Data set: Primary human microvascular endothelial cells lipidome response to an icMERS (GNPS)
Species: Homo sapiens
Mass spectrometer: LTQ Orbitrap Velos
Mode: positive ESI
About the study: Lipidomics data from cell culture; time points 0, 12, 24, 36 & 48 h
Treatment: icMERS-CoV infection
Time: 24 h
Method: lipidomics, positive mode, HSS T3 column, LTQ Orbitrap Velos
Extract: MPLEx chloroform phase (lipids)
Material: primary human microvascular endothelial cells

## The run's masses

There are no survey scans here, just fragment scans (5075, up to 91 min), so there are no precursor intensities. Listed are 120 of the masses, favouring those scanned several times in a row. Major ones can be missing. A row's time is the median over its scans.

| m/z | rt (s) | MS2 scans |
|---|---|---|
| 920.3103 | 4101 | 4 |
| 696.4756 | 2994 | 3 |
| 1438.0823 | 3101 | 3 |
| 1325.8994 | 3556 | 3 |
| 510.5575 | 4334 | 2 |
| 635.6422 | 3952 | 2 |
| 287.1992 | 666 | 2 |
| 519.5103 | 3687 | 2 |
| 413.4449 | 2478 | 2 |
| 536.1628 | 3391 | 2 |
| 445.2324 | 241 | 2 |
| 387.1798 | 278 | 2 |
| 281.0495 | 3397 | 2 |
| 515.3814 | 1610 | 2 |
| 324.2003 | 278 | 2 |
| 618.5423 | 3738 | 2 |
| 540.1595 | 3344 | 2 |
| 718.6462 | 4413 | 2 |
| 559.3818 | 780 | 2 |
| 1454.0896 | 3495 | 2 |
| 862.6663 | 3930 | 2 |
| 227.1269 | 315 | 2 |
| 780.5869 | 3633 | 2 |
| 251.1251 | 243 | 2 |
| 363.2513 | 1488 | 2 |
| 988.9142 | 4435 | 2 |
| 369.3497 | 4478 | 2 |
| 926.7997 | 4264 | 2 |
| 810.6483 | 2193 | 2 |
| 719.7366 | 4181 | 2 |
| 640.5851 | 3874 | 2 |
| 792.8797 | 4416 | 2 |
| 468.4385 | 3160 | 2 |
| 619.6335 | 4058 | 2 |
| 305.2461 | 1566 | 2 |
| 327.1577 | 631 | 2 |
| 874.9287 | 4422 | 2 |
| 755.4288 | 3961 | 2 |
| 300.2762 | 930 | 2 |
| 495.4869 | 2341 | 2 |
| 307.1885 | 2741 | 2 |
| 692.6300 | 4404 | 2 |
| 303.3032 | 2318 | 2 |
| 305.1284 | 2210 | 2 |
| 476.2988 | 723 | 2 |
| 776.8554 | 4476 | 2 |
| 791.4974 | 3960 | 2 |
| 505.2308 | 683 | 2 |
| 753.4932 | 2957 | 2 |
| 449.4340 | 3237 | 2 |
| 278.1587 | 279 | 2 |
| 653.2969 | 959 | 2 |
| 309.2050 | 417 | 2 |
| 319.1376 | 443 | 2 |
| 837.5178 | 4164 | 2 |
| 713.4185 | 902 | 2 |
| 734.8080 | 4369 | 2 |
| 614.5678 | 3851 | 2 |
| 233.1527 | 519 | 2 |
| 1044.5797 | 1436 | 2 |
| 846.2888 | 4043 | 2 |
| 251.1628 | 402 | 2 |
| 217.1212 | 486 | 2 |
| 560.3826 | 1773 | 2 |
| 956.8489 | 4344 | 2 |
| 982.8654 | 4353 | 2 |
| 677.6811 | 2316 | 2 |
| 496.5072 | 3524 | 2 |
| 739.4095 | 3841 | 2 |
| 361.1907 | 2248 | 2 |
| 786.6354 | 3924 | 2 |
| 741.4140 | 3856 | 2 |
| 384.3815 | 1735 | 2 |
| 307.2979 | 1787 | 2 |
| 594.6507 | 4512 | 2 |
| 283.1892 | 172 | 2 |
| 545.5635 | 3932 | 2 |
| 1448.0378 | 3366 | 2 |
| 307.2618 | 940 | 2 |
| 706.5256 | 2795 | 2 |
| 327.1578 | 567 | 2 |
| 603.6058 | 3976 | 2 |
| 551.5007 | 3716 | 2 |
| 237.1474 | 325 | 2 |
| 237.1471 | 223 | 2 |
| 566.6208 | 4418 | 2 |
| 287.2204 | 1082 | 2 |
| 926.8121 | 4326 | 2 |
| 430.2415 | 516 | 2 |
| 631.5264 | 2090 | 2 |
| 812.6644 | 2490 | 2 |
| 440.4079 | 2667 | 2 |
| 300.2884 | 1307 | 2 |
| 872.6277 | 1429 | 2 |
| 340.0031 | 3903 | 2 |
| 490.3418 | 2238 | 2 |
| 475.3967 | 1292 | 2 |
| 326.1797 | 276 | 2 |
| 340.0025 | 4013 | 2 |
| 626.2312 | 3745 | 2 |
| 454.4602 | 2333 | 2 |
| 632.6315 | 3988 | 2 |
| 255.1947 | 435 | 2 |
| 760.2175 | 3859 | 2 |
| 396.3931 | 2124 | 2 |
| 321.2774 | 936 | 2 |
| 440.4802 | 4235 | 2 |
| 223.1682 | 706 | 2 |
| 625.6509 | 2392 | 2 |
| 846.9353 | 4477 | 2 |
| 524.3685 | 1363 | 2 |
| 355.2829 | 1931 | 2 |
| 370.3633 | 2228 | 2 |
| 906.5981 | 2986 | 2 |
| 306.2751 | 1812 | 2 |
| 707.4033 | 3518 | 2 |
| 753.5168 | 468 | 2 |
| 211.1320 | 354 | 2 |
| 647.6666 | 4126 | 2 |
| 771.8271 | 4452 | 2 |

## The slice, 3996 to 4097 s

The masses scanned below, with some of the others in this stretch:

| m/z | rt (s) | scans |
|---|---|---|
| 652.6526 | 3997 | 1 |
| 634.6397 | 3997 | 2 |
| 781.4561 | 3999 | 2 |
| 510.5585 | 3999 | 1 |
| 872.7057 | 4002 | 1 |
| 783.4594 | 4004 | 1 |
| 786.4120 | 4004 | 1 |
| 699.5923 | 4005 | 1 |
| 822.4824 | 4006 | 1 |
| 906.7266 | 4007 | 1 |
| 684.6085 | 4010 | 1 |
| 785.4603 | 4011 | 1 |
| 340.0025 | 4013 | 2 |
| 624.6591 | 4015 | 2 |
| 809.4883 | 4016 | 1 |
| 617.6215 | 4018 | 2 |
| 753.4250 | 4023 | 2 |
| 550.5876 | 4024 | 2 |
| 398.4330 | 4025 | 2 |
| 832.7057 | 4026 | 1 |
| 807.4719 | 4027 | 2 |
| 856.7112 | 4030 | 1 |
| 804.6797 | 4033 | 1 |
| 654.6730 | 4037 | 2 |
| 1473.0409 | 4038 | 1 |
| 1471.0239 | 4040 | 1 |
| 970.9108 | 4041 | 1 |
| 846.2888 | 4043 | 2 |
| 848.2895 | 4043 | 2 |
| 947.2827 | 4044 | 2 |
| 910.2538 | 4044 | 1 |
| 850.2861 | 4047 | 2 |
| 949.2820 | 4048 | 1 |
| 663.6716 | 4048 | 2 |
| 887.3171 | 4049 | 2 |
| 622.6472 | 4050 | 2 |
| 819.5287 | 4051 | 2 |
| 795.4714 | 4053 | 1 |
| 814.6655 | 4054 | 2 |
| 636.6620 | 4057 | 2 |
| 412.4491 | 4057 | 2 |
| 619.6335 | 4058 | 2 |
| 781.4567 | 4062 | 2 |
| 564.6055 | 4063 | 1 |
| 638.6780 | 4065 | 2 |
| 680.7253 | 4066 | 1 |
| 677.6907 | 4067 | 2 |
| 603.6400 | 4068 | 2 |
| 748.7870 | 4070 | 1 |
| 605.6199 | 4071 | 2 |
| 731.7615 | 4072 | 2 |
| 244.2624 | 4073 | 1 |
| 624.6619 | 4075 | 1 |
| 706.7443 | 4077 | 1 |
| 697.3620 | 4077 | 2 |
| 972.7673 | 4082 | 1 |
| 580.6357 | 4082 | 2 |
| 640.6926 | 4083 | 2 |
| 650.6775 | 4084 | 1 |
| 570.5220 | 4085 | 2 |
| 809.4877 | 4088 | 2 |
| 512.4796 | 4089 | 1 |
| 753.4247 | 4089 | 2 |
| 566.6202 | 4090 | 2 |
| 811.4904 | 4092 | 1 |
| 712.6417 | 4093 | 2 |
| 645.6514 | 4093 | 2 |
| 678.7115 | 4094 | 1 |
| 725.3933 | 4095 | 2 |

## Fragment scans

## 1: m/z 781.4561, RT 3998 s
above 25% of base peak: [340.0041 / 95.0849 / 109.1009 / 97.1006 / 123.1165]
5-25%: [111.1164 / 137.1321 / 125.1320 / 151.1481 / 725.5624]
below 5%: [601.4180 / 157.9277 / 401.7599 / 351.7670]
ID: Low-mass fragments fit 151.1481 C11H19+, 137.1321 C10H17+, 125.1320 C9H17+, 123.1165 C9H15+, 111.1164 C8H15+, 109.1009 C8H13+, 97.1006 C7H13+, 95.0849 C7H11+. No formula scored well. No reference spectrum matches.

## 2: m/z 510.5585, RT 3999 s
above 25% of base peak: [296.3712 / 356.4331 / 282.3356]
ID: Ion formula C34H72NO+; adduct and structure open. This scan alone may not settle the call.

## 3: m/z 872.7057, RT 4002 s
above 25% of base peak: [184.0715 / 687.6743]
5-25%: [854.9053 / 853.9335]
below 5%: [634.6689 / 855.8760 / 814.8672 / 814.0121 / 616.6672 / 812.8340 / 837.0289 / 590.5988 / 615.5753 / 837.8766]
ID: Fragments are those of a phosphatidylcholine. Mass fits PC 42:1, C50H98NO8P, as [M+H]+. Sum composition; the individual chains are not resolved.
Assigned peaks:
  687.6743 C43H92O3P+

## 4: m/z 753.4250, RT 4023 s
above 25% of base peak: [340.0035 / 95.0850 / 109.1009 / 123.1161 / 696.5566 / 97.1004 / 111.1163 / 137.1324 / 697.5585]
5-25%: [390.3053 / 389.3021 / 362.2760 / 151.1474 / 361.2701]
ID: Low-mass fragments fit 151.1474 C11H19+, 137.1324 C10H17+, 123.1161 C9H15+, 111.1163 C8H15+, 109.1009 C8H13+, 97.1004 C7H13+, 95.0850 C7H11+. No formula scored well. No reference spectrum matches.

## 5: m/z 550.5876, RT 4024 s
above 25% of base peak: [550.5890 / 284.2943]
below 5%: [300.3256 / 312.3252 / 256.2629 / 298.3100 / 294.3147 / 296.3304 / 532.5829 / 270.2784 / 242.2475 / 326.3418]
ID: Ion formula probably C37H76NO+. This scan alone may not settle the call.
Assigned peaks:
  550.5890 precursor
  300.3256 C19H42NO+
  284.2943 C18H38NO+

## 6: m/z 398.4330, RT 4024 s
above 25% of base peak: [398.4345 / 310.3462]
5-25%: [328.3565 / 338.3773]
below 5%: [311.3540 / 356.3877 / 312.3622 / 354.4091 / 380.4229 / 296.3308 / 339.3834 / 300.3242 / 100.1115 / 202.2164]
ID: Ion C26H56NO+, likely [M+H]+ of C26H55NO; structure open.
Chance of each structure for C26H55NO [M+H]+:
  0.06 N,N-dibutyloctadecan-1-amine oxide, CCCCCCCCCCCCCCCCCC[N+]([O-])(CCCC)CCCC
  0.04 N,N-di(propan-2-yl)icosan-1-amine oxide, CCCCCCCCCCCCCCCCCCCC[N+]([O-])(C(C)C)C(C)C
  0.90 something else
Assigned peaks:
  398.4345 precursor
  356.3877 C23H50NO+
  338.3773 C23H48N+
  328.3565 C21H46NO+
  312.3622 C21H46N+
  310.3462 C21H44N+

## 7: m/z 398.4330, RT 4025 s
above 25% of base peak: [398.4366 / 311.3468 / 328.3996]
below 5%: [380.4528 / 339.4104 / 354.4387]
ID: Ion formula C26H56NO+; adduct and structure open. This scan alone may not settle the call.

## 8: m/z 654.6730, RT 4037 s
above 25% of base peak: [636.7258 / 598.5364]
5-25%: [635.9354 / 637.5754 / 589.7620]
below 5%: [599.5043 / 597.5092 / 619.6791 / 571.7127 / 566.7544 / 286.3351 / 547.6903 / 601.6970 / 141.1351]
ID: Reads as inorganic or metal-containing ion.

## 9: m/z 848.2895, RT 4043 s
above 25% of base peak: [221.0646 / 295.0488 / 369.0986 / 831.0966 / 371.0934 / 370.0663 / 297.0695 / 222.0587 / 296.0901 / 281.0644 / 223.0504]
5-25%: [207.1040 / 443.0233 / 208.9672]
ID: Reads as siloxane background ion. This scan alone may not settle the call.

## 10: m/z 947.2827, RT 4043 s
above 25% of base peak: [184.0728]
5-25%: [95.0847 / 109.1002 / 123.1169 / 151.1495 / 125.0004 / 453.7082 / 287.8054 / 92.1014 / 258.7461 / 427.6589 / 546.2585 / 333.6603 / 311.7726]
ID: Low-mass fragments fit 123.1169 C9H15+, 109.1002 C8H13+, 95.0847 C7H11+. No formula scored well. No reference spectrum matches.

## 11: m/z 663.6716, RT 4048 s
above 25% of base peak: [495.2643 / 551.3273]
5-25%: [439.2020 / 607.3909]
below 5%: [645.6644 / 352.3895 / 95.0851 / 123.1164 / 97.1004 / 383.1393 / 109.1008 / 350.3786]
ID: Ion formula probably C43H87N2O2+. This ion alone may not settle the call. Some main peaks are unassigned, so the spectrum may be mixed.

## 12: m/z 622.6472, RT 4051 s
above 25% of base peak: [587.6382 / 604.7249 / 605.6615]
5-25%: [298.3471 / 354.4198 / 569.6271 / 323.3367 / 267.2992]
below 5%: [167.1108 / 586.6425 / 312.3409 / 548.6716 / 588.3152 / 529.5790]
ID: Ion formula C41H84NO2+; adduct and structure open. This scan alone may not settle the call.

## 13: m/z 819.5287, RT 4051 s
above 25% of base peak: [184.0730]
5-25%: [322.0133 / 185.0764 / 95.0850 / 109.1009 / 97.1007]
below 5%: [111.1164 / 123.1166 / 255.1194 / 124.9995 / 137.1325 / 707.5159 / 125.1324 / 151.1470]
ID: Low-mass fragments fit 109.1009 C8H13+, 97.1007 C7H13+, 95.0850 C7H11+. No formula scored well. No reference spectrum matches.

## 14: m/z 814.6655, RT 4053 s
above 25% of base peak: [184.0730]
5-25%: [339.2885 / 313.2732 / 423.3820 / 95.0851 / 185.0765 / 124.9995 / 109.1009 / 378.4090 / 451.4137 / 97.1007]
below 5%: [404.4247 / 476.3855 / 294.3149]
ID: Ion formula C47H93NO7P+; adduct and structure open. Likely class: Glycerophospholipids.
Assigned peaks:
  451.4137 C29H55O3+
  423.3820 C27H51O3+
  404.4247 C28H54N+
  378.4090 C26H52N+
  339.2885 C21H39O3+
  313.2732 C19H37O3+
  184.0730 C5H15NO4P+
  124.9995 C2H6O4P+
  109.1009 C8H13+
  97.1007 C7H13+
  95.0851 C7H11+

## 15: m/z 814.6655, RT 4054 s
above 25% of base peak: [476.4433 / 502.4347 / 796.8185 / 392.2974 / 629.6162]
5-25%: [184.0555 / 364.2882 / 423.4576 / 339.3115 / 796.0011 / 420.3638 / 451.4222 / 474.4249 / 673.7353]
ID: Ion formula C47H93NO7P+; adduct and structure open. This scan alone may not settle the call.
Assigned peaks:
  502.4347 C29H61NO3P+
  476.4433 C31H58NO2+

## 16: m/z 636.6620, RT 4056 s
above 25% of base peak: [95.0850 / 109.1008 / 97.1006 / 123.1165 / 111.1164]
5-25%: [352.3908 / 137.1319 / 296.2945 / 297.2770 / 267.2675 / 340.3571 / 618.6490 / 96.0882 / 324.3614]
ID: Ion formula C42H86NO2+; adduct and structure open.
Assigned peaks:
  340.3571 C22H46NO+
  324.3614 C22H46N+
  297.2770 C19H37O2+
  296.2945 C19H38NO+
  267.2675 C18H35O+
  137.1319 C10H17+
  123.1165 C9H15+
  111.1164 C8H15+
  109.1008 C8H13+
  97.1006 C7H13+
  95.0850 C7H11+

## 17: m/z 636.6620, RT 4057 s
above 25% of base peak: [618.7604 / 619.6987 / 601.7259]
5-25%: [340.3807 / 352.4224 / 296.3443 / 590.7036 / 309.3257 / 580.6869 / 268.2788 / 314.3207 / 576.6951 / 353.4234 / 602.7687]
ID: Ion formula C42H86NO2+; adduct and structure open. This scan alone may not settle the call.

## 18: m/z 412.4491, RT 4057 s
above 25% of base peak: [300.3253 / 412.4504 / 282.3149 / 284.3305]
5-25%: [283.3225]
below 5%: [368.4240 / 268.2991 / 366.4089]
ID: Ion C27H58NO+, likely [M]+ of C27H58NO; structure open.
Assigned peaks:
  412.4504 precursor
  300.3253 C19H42NO+
  284.3305 C19H42N+
  282.3149 C19H40N+

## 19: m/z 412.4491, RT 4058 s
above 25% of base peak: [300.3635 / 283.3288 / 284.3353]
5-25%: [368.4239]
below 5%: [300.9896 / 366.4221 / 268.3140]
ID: Ion formula C27H58NO+; adduct and structure open. This scan alone may not settle the call.

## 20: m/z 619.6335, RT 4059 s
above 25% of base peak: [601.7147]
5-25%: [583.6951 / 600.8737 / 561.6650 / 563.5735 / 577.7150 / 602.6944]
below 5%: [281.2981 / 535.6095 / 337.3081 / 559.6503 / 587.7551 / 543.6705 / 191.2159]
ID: Reads as inorganic or metal-containing ion.

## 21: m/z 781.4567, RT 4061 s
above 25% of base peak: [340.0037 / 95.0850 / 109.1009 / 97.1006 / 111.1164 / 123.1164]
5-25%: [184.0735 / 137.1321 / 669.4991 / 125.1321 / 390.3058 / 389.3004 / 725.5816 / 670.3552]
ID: Low-mass fragments fit 137.1321 C10H17+, 125.1321 C9H17+, 123.1164 C9H15+, 111.1164 C8H15+, 109.1009 C8H13+, 97.1006 C7H13+, 95.0850 C7H11+. No formula scored well. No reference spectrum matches.

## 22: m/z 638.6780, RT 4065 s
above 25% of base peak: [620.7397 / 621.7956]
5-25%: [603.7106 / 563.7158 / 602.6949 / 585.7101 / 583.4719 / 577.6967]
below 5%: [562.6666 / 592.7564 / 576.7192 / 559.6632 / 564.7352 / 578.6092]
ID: Ion formula C42H88NO2+; adduct and structure open. This scan alone may not settle the call. Some main peaks are unassigned, so the spectrum may be mixed.

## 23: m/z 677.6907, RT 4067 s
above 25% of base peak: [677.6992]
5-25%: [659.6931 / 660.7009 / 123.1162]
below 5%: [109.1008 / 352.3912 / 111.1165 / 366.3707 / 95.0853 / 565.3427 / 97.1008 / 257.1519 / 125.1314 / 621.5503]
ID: Low-mass fragments fit 125.1314 C9H17+, 123.1162 C9H15+, 111.1165 C8H15+, 109.1008 C8H13+, 97.1008 C7H13+, 95.0853 C7H11+. No formula scored well. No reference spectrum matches.

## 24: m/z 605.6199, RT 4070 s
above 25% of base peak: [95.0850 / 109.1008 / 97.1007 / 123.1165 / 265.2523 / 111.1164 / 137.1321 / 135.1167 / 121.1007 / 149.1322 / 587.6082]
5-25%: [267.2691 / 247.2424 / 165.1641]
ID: Ion C41H81O2+, likely [M+H]+ of C41H80O2; structure open.
Assigned peaks:
  587.6082 C41H79O+
  265.2523 C18H33O+
  165.1641 C12H21+
  149.1322 C11H17+
  137.1321 C10H17+
  135.1167 C10H15+
  123.1165 C9H15+
  121.1007 C9H13+
  111.1164 C8H15+
  109.1008 C8H13+
  97.1007 C7H13+
  95.0850 C7H11+

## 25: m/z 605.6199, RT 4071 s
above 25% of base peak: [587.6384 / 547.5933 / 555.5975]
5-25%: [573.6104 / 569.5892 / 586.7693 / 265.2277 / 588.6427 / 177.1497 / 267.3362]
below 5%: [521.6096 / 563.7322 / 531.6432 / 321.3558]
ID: Reads as inorganic or metal-containing ion.

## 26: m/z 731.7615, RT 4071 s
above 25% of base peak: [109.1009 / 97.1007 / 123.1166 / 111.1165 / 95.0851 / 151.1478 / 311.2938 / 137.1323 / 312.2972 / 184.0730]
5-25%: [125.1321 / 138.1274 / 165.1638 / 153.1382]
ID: Low-mass fragments fit 165.1638 C12H21+, 153.1382 C9H17N2+, 151.1478 C11H19+, 138.1274 C9H16N+, 137.1323 C10H17+, 125.1321 C9H17+, 123.1166 C9H15+, 111.1165 C8H15+, 109.1009 C8H13+, 97.1007 C7H13+, 95.0851 C7H11+. No formula scored well. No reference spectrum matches.

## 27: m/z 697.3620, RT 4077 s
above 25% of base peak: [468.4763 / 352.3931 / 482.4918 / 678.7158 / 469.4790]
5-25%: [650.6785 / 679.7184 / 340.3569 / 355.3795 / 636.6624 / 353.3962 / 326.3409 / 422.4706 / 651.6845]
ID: No formula scored well. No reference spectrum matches.

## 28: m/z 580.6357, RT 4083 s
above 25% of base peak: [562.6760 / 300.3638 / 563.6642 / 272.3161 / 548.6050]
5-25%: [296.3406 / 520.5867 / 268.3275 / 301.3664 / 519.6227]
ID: Ion formula C39H82NO+; adduct and structure open. This scan alone may not settle the call.

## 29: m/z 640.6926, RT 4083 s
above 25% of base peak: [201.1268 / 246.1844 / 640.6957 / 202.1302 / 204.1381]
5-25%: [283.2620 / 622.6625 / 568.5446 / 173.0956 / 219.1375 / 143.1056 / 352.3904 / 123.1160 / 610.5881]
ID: Reads as inorganic or metal-containing ion. This scan alone may not settle the call.

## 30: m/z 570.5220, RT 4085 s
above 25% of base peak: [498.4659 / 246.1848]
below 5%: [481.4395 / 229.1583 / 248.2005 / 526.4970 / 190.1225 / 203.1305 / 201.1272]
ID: Ion formula probably C38H68NO2+.
Assigned peaks:
  498.4659 C34H60NO+
  246.1848 C16H24NO+

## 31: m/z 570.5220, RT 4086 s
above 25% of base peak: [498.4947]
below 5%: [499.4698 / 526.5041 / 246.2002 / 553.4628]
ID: Ion formula probably C38H68NO2+. This scan alone may not settle the call. Some main peaks are unassigned, so the spectrum may be mixed.

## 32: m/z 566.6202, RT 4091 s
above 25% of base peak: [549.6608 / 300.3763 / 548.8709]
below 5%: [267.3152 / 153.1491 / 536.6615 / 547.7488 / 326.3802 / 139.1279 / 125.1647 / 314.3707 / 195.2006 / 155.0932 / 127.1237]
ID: Ion formula probably C38H80NO+. This scan alone may not settle the call.

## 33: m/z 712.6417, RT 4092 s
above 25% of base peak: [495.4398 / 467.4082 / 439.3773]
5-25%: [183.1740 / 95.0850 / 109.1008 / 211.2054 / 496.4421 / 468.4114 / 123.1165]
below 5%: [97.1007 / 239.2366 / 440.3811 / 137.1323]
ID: [M+NH4]+ of TG 40:0, C43H82O6 (rule-based lipid annotation).
Assigned peaks:
  495.4398 C31H59O4+
  467.4082 C29H55O4+
  439.3773 C27H51O4+
  211.2054 C14H27O+
  183.1740 C12H23O+
  123.1165 C9H15+
  109.1008 C8H13+
  97.1007 C7H13+
  95.0850 C7H11+

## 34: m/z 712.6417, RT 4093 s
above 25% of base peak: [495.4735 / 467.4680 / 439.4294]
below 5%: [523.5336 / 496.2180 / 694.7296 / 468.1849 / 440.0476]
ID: Ion formula probably C43H86NO6+.
Assigned peaks:
  495.4735 C32H63O3+

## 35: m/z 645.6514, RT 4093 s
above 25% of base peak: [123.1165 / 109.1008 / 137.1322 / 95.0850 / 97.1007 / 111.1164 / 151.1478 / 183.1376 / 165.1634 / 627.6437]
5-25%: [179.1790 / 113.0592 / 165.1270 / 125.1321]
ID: Ion formula probably C44H85O2+.
Assigned peaks:
  627.6437 C44H83O+
  183.1376 C11H19O2+
  179.1790 C13H23+
  165.1634 C12H21+
  165.1270 C11H17O+
  151.1478 C11H19+
  137.1322 C10H17+
  125.1321 C9H17+
  123.1165 C9H15+
  113.0592 C6H9O2+
  111.1164 C8H15+
  109.1008 C8H13+
  97.1007 C7H13+
  95.0850 C7H11+

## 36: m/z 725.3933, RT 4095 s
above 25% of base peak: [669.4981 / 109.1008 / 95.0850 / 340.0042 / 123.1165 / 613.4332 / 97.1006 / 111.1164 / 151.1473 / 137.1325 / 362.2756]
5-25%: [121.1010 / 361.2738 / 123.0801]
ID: Low-mass fragments fit 151.1473 C11H19+, 137.1325 C10H17+, 123.1165 C9H15+, 123.0801 C8H11O+, 121.1010 C9H13+, 111.1164 C8H15+, 109.1008 C8H13+, 97.1006 C7H13+, 95.0850 C7H11+. No formula scored well. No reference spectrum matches.

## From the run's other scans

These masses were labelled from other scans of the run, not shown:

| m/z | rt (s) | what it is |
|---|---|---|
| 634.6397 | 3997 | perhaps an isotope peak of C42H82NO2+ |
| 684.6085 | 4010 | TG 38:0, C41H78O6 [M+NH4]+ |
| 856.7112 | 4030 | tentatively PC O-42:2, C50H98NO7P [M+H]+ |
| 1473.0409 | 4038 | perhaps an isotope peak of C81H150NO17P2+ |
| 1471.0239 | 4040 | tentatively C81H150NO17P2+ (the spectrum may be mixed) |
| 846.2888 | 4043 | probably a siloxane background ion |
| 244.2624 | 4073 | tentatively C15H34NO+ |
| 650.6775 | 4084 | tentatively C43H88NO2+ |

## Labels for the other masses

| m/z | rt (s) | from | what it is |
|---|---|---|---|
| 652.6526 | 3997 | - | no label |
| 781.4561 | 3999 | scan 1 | no label |
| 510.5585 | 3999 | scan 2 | probably C34H72NO+ |
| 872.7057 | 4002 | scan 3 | PC 42:1, C50H98NO8P [M+H]+ |
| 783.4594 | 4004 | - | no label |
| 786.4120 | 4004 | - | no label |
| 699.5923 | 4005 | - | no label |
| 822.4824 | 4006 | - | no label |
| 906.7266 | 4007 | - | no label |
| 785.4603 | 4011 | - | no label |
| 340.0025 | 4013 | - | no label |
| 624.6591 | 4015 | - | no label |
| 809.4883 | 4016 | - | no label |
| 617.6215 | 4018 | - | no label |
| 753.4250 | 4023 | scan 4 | no label |
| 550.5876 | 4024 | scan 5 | tentatively C37H76NO+ |
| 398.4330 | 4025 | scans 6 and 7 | probably C26H55NO [M+H]+ |
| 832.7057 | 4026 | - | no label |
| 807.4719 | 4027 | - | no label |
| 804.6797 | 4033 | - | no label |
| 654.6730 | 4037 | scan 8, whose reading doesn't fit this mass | no label |
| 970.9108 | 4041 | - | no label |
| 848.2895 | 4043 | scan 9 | probably a siloxane background ion |
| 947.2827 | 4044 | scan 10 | no label |
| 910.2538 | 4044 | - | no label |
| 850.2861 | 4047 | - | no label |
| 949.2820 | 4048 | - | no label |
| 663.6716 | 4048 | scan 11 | tentatively C43H87N2O2+ (the spectrum may be mixed) |
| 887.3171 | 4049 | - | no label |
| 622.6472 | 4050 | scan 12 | probably C41H84NO2+ |
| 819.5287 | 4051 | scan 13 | no label |
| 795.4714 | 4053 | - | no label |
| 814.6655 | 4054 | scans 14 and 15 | C47H93NO7P+ |
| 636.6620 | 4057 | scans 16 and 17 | C42H86NO2+ |
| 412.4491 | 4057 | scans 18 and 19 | probably C27H58NO [M]+ |
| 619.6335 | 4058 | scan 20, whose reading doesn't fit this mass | no label |
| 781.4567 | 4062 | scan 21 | no label |
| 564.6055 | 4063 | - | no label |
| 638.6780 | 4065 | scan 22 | probably C42H88NO2+ (the spectrum may be mixed) |
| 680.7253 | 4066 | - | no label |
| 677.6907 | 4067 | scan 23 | no label |
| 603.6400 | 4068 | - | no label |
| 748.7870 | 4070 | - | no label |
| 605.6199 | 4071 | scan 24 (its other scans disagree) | probably C41H80O2 [M+H]+ |
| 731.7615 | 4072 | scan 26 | no label |
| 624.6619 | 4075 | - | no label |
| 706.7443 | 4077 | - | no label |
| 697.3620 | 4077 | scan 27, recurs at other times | no label (perhaps background, or a peak's tail) |
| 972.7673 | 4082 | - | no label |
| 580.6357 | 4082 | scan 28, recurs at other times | probably C39H82NO+ (perhaps background, or a peak's tail) |
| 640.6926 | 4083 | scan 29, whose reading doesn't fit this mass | no label |
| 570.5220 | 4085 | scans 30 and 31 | tentatively C38H68NO2+ |
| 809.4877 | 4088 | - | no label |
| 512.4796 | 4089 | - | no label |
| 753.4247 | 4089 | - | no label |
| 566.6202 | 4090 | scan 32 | tentatively C38H80NO+ |
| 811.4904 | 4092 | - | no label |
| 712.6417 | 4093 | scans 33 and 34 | TG 40:0, C43H82O6 [M+NH4]+ |
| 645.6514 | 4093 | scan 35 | tentatively C44H85O2+ |
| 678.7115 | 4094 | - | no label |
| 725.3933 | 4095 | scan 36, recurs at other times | no label (perhaps background, or a peak's tail) |